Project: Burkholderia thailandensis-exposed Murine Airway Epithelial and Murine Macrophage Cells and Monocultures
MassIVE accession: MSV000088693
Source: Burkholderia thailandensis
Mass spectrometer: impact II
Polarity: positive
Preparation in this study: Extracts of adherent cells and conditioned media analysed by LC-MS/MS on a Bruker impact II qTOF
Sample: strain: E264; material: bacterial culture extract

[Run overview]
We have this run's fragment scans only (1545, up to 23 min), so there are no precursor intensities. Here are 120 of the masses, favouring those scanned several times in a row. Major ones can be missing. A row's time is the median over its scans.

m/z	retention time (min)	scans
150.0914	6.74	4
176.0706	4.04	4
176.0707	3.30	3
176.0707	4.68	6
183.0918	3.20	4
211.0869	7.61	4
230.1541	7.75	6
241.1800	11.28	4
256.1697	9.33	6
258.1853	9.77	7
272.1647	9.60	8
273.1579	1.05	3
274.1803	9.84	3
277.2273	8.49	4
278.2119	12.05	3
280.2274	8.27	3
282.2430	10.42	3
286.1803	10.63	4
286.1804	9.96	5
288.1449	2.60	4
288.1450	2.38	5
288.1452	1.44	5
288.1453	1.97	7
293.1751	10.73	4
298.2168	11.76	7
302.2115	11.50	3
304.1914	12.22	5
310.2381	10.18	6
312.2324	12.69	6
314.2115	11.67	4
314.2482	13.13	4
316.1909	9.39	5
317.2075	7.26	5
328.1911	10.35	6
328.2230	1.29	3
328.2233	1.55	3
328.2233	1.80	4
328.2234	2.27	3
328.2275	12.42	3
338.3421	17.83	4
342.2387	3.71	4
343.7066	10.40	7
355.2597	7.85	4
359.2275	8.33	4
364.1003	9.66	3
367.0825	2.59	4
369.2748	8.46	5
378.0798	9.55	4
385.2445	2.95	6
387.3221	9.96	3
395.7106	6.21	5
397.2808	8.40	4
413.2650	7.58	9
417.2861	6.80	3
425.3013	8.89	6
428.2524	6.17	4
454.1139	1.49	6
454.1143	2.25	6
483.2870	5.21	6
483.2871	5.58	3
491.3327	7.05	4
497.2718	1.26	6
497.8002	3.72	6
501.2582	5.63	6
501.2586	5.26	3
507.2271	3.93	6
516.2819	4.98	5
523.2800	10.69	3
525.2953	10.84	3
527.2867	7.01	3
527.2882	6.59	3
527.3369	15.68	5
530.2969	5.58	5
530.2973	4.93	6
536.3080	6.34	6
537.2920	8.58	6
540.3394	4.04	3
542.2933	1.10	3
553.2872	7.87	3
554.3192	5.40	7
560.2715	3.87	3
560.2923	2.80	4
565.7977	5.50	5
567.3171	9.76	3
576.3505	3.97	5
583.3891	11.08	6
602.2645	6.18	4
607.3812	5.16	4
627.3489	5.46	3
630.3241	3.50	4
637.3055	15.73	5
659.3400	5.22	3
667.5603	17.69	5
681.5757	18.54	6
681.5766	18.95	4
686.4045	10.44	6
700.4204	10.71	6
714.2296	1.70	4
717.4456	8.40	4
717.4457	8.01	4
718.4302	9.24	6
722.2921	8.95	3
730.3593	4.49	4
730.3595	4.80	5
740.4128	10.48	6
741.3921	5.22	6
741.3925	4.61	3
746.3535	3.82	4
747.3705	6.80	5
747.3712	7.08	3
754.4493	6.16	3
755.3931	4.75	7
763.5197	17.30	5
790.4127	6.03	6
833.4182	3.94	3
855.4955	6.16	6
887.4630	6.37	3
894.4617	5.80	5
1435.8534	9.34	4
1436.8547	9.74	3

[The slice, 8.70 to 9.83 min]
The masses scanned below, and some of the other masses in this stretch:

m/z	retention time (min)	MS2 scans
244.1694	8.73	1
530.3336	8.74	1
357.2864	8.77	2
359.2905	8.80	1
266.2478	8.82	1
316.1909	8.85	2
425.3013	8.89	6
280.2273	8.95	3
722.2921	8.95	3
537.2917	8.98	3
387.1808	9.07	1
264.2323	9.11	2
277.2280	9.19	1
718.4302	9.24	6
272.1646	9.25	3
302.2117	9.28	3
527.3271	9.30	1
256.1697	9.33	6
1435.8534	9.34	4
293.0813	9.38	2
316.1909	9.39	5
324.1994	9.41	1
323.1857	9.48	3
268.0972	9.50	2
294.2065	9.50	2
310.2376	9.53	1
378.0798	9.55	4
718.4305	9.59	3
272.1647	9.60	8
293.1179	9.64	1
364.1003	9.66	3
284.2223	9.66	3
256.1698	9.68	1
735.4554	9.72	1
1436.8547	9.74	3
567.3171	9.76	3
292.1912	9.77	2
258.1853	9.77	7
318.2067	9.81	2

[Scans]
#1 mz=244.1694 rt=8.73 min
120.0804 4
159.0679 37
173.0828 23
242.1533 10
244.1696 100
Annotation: C16H22NO+; most likely C16H21NO as [M+H]+. No structure assigned. Confidence 0.90. Likely class: Quinolines and derivatives.
Assigned peaks:
244.1696 C16H22NO+ (precursor)
173.0828 C11H11NO+•
159.0679 C10H9NO+•
120.0804 C8H10N+
Candidates for C16H21NO [M+H]+, with the chance of each:
HHQ, CCCCCCCc1cc(=O)c2ccccc2[nH]1 40%
2-(5-methylhexyl)-1H-quinolin-4-one, CC(C)CCCCc1cc(=O)c2ccccc2[nH]1 7%
2-hexyl-3-methyl-1H-quinolin-4-one, CCCCCCc1[nH]c2ccccc2c(=O)c1C (in silico) 5%
other 48%

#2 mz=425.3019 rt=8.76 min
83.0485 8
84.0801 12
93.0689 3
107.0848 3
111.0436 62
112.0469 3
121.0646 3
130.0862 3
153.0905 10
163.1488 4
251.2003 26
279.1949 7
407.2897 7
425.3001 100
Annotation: Tentative composition C23H41N2O5+. Confidence 0.66.
Assigned peaks:
425.3001 C23H41N2O5+ (precursor)
407.2897 C23H39N2O4+
279.1949 C17H27O3+
251.2003 C16H27O2+
163.1488 C12H19+
153.0905 C9H13O2+
130.0862 C6H12NO2+
121.0646 C8H9O+
111.0436 C6H7O2+
107.0848 C8H11+
84.0801 C5H10N+
83.0485 C5H7O+

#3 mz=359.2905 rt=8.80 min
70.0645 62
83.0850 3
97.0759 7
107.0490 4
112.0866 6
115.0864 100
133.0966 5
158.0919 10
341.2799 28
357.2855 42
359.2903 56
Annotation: [M+H]+ of C19H38N2O4; probably 3-hydroxytetradecanoyl ornithine, CCCCCCCCCCCC(O)CC(=O)NC(CCCN)C(=O)O or a near isomer. Confidence 0.86. Likely class: Carboxylic acids and derivatives.
Assigned peaks:
341.2799 C19H37N2O3+
133.0966 C5H13N2O2+
115.0864 C5H11N2O+
107.0490 C7H7O+
97.0759 C5H9N2+
70.0645 C4H8N+

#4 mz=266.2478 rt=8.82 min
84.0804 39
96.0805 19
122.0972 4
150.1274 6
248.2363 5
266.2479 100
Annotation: The ion is C17H32NO+. Confidence 0.99.
Assigned peaks:
266.2479 C17H32NO+ (precursor)
150.1274 C10H16N+
122.0972 C8H12N+
96.0805 C6H10N+
84.0804 C5H10N+

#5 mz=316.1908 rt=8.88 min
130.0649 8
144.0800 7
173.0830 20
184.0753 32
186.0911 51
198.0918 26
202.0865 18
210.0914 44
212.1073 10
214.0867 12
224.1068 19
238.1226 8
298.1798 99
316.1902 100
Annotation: Precursor loses H2O to 298.1798. Formula candidates: C19H26NO3+ 0.96. If right, neutral C19H25NO3, [M+H]+. Assuming C19H26NO3+: peaks explained: 298.1798 C19H24NO2+, 238.1226 C16H16NO+, 214.0867 C13H12NO2+, 212.1073 C14H14NO+, 202.0865 C12H12NO2+, 198.0918 C13H12NO+, 186.0911 C12H12NO+, 184.0753 C12H10NO+, 144.0800 C10H10N+, 130.0649 C9H8N+. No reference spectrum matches.

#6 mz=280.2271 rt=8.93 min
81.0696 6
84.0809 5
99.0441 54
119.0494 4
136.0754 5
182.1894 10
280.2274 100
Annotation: The ion is C17H30NO2+. Confidence 0.99.
Assigned peaks:
280.2274 C17H30NO2+ (precursor)
136.0754 C8H10NO+
119.0494 C8H7O+
99.0441 C5H7O2+
84.0809 C5H10N+
81.0696 C6H9+

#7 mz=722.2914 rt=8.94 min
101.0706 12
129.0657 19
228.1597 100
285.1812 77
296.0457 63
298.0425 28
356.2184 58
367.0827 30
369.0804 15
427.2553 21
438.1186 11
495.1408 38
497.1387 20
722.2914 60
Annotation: Fragments with one fitting formula: 129.0657 C5H9N2O2+, 101.0706 C4H9N2O+. Formula candidates: C37H44N3O12+ 0.18. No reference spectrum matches.

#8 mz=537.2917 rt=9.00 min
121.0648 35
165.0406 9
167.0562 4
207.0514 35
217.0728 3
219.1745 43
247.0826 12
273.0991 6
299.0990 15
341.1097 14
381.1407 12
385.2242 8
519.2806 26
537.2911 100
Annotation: C26H41N4O8+; most likely C26H40N4O8 as [M+H]+. No structure assigned. Confidence 0.71.
Assigned peaks:
537.2911 C26H41N4O8+ (precursor)
519.2806 C26H39N4O7+
385.2242 C21H29N4O3+
381.1407 C16H21N4O7+
341.1097 C13H17N4O7+
299.0990 C11H15N4O6+
273.0991 C13H13N4O3+
247.0826 C11H11N4O3+
219.1745 C15H23O+
217.0728 C10H9N4O2+
207.0514 C8H7N4O3+
165.0406 C6H5N4O2+
121.0648 C8H9O+

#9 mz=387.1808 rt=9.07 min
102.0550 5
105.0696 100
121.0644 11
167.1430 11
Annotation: [M+H]+ of C22H26O6, probably Cc1ccc(C2OC3COC(c4ccc(C)cc4)OC3C(C(O)CO)O2)cc1. Confidence 0.70.
Assigned peaks:
167.1430 C11H19O+
121.0644 C8H9O+
105.0696 C8H9+
Candidates for C22H26O6 [M+H]+, with the chance of each:
Cc1ccc(C2OC3COC(c4ccc(C)cc4)OC3C(C(O)CO)O2)cc1 70%
other 30%

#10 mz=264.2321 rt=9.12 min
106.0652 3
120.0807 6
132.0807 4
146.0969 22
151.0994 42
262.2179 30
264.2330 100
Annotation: C17H30NO+; most likely C17H29NO as [M+H]+. No structure assigned.

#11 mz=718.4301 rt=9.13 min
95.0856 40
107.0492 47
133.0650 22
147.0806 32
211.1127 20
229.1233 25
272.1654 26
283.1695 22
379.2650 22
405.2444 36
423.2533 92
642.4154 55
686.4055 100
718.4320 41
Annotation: Precursor loses CH4O to 686.4055. Formula candidates: C36H65NO11P+ 0.63. Assuming C36H65NO11P+: peaks explained: 686.4055 C35H61NO10P+, 642.4154 C34H61NO8P+, 283.1695 C19H23O2+, 272.1654 C17H22NO2+, 229.1233 C15H17O2+, 211.1127 C15H15O+, 147.0806 C10H11O+, 133.0650 C9H9O+, 107.0492 C7H7O+, 95.0856 C7H11+. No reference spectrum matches.

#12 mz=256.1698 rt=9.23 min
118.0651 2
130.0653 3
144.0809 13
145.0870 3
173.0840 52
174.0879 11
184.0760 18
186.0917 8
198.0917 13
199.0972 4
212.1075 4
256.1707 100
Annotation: Formula candidates: C17H22NO+ 0.95. If right, neutral C17H21NO, [M+H]+. Assuming C17H22NO+: peaks explained: 212.1075 C14H14NO+, 198.0917 C13H12NO+, 186.0917 C12H12NO+, 184.0760 C12H10NO+, 144.0809 C10H10N+, 130.0653 C9H8N+. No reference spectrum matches.

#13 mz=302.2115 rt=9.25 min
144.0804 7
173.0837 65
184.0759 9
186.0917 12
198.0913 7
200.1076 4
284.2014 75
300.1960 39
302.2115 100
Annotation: C19H28NO2+; most likely C19H27NO2 as [M+H]+. No structure assigned. Confidence 0.98. Likely class: Quinolines and derivatives.
Assigned peaks:
302.2115 C19H28NO2+ (precursor)
284.2014 C19H26NO+
200.1076 C13H14NO+
186.0917 C12H12NO+
173.0837 C11H11NO+•
144.0804 C10H10N+
Candidates for C19H27NO2 [M+H]+, with the chance of each:
CCCCCCCCCc1c(C)c(O)c2ccccc2[n+]1[O-] 26%
Cc1c(CCCCCCCCCO)[nH]c2ccccc2c1=O (in silico) 4%
other 70%

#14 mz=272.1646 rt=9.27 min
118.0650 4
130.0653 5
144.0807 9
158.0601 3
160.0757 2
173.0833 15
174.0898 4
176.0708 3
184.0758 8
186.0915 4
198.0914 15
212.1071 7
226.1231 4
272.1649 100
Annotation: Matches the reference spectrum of HMHQ-N-oxide:db. Formula C17H21NO2, ion [M+H]+, structure CCCCC=CCc1c(C)c(O)c2ccccc2[n+]1[O-].
Assigned peaks:
272.1649 C17H22NO2+ (precursor)
226.1231 C15H16NO+
212.1071 C14H14NO+
198.0914 C13H12NO+
186.0915 C12H12NO+
184.0758 C12H10NO+
176.0708 C10H10NO2+ (piece *c1c(C)c(O)c2ccccc2[n+]1[O-])
173.0833 C11H11NO+•
160.0757 C10H10NO+
158.0601 C10H8NO+
144.0807 C10H10N+
130.0653 C9H8N+
118.0650 C8H8N+

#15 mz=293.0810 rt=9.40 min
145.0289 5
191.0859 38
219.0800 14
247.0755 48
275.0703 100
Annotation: The ion is C18H13O4+. Confidence 0.94.
Assigned peaks:
275.0703 C18H11O3+
247.0755 C17H11O2+
219.0800 C16H11O+
191.0859 C15H11+
145.0289 C9H5O2+

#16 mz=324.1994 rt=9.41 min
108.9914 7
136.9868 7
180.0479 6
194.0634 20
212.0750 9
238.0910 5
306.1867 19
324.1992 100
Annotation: Tentative composition C18H30NO2S+.

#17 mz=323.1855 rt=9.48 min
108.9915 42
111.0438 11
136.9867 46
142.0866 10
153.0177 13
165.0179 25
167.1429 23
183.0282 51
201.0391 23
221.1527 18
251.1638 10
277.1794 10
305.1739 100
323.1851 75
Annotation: C18H27O5+; most likely C18H26O5 as [M+H]+. No structure assigned. Confidence 0.97.
Assigned peaks:
323.1851 C18H27O5+ (precursor)
277.1794 C17H25O3+
251.1638 C15H23O3+
183.0282 C8H7O5+
167.1429 C11H19O+
165.0179 C8H5O4+
153.0177 C7H5O4+
111.0438 C6H7O2+
Candidates for C18H26O5 [M+H]+, with the chance of each:
CCCCCCCC=C(C)C(=O)c1cc(C(=O)CCO)oc1O (in silico) 11%
other 89%

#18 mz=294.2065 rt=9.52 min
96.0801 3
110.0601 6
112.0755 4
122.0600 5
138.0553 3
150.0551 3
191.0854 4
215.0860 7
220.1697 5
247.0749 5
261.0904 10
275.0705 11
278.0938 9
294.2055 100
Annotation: Fragments with one fitting formula: 138.0553 C7H8NO2+, 122.0600 C7H8NO+, 112.0755 C6H10NO+, 110.0601 C6H8NO+. No confident formula. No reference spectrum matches.

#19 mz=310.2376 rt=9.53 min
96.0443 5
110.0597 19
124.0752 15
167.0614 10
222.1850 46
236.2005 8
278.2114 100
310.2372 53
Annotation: The ion is C18H32NO3+. Confidence 0.93.
Assigned peaks:
310.2372 C18H32NO3+ (precursor)
278.2114 C17H28NO2+
236.2005 C15H26NO+
222.1850 C14H24NO+
124.0752 C7H10NO+
110.0597 C6H8NO+
96.0443 C5H6NO+

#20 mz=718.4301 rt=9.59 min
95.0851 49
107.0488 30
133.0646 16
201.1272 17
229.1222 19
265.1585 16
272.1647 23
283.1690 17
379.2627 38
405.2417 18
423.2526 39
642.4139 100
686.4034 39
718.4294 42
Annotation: Precursor loses CH4O to 686.4034. Fragments with one fitting formula: 133.0646 C9H9O+, 107.0488 C7H7O+. No confident formula. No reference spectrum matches.

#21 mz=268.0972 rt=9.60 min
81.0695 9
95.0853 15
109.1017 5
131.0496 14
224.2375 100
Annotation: Fragments with one fitting formula: 81.0695 C6H9+. No confident formula. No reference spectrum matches.

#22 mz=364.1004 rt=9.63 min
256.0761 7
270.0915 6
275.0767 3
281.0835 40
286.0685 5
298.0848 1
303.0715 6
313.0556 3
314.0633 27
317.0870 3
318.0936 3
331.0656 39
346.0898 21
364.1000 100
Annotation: C21H18NO3S+; most likely C21H17NO3S as [M+H]+. No structure assigned. Confidence 0.76.
Assigned peaks:
364.1000 C21H18NO3S+ (precursor)
346.0898 C21H16NO2S+
331.0656 C20H13NO2S+•
314.0633 C20H12NOS+
303.0715 C19H13NOS+•
286.0685 C19H12NS+
281.0835 C20H11NO+•
270.0915 C19H12NO+
256.0761 C18H10NO+

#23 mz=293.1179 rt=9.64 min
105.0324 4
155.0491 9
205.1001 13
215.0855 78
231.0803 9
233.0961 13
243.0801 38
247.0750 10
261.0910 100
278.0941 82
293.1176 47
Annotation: C19H17O3+; most likely C19H16O3 as [M+H]+. No structure assigned. Confidence 0.97. Likely class: Benzene and substituted derivatives.
Assigned peaks:
293.1176 C19H17O3+ (precursor)
278.0941 C18H14O3+•
261.0910 C18H13O2+
247.0750 C17H11O2+
243.0801 C18H11O+
233.0961 C17H13O+
231.0803 C17H11O+
215.0855 C17H11+
155.0491 C11H7O+

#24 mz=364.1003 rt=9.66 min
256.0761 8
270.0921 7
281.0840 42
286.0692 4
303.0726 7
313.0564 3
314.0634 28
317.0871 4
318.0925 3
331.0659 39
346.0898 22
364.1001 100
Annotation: C21H18NO3S+; most likely C21H17NO3S as [M+H]+. No structure assigned. Confidence 0.76.
Assigned peaks:
364.1001 C21H18NO3S+ (precursor)
346.0898 C21H16NO2S+
331.0659 C20H13NO2S+•
314.0634 C20H12NOS+
303.0726 C19H13NOS+•
286.0692 C19H12NS+
281.0840 C20H11NO+•
270.0921 C19H12NO+
256.0761 C18H10NO+

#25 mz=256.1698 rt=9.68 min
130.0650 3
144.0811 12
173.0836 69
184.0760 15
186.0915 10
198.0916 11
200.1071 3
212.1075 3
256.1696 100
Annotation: 2-(2-Heptenyl)-3-methyl-4-quinolinol, C17H21NO, [M+H]+, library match (level 2). SMILES CCCCC=CCc1[nH]c2ccccc2c(=O)c1C. Class: Organoheterocyclic compounds > Quinolines and derivatives.
Assigned peaks:
256.1696 C17H22NO+ (precursor)
212.1075 C14H14NO+
200.1071 C13H14NO+ (piece *C=CCc1[nH]c2ccccc2c(=O)c1C)
198.0916 C13H12NO+ (piece *C=CCc1[nH]c2ccccc2c(=O)c1C)
186.0915 C12H12NO+
184.0760 C12H10NO+
173.0836 C11H11NO+•
144.0811 C10H10N+
130.0650 C9H8N+

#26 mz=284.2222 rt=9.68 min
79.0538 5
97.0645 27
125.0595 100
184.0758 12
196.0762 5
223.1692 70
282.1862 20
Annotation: Tentative composition C16H30NO3+. Confidence 0.50.
Assigned peaks:
223.1692 C14H23O2+
125.0595 C7H9O2+
97.0645 C6H9O+
79.0538 C6H7+

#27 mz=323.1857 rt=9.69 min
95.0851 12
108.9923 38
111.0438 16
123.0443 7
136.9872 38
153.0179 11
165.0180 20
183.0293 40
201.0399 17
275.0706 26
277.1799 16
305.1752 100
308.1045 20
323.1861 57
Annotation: C18H27O5+; most likely C18H26O5 as [M+H]+. No structure assigned. Confidence 0.94.
Assigned peaks:
323.1861 C18H27O5+ (precursor)
305.1752 C18H25O4+
277.1799 C17H25O3+
183.0293 C8H7O5+
165.0180 C8H5O4+
153.0179 C7H5O4+
123.0443 C7H7O2+
111.0438 C6H7O2+
95.0851 C7H11+
Candidates for C18H26O5 [M+H]+, with the chance of each:
CCCCCCCC=C(C)C(=O)c1cc(C(=O)CCO)oc1O (in silico) 11%
other 89%

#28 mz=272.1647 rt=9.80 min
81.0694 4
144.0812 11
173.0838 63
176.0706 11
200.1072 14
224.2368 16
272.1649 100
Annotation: The ion is C17H22NO2+. Confidence 0.98.
Assigned peaks:
272.1649 C17H22NO2+ (precursor)
200.1072 C13H14NO+
176.0706 C10H10NO2+
173.0838 C11H11NO+•
144.0812 C10H10N+
81.0694 C6H9+

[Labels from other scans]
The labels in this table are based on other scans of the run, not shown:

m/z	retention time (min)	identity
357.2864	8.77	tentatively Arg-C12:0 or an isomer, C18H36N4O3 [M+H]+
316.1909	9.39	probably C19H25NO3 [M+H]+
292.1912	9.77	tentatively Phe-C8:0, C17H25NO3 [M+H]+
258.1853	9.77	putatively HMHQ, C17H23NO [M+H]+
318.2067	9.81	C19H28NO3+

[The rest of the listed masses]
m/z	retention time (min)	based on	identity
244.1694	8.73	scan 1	probably C16H21NO [M+H]+
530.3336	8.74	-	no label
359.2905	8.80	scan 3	likely 3-hydroxytetradecanoyl ornithine or an isomer, C19H38N2O4 [M+H]+
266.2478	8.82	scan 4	C17H32NO+
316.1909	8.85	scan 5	no label
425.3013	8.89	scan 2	tentatively C23H41N2O5+
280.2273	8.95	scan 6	C17H30NO2+
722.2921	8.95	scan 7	no label
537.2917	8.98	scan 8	probably C26H40N4O8 [M+H]+
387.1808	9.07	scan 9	likely Cc1ccc(C2OC3COC(c4ccc(C)cc4)OC3C(C(O)CO)O2)cc1, C22H26O6 [M+H]+
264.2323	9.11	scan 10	probably C17H29NO [M+H]+
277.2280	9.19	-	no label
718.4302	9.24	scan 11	no label
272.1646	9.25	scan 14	putatively HMHQ-N-oxide:db, C17H21NO2 [M+H]+
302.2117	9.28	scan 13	probably C19H27NO2 [M+H]+
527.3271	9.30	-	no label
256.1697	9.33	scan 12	no label
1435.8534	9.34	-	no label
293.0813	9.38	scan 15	C18H13O4+
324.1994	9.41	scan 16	tentatively C18H30NO2S+
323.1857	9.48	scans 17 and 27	probably C18H26O5 [M+H]+
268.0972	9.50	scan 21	no label
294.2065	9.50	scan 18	no label
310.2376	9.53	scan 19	C18H32NO3+
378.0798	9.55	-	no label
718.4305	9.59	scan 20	no label
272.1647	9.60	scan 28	C17H22NO2+
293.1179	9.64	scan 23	probably C19H16O3 [M+H]+
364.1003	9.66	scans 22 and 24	probably C21H17NO3S [M+H]+
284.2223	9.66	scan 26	tentatively C16H30NO3+
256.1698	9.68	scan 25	putatively 2-(2-Heptenyl)-3-methyl-4-quinolinol, C17H21NO [M+H]+
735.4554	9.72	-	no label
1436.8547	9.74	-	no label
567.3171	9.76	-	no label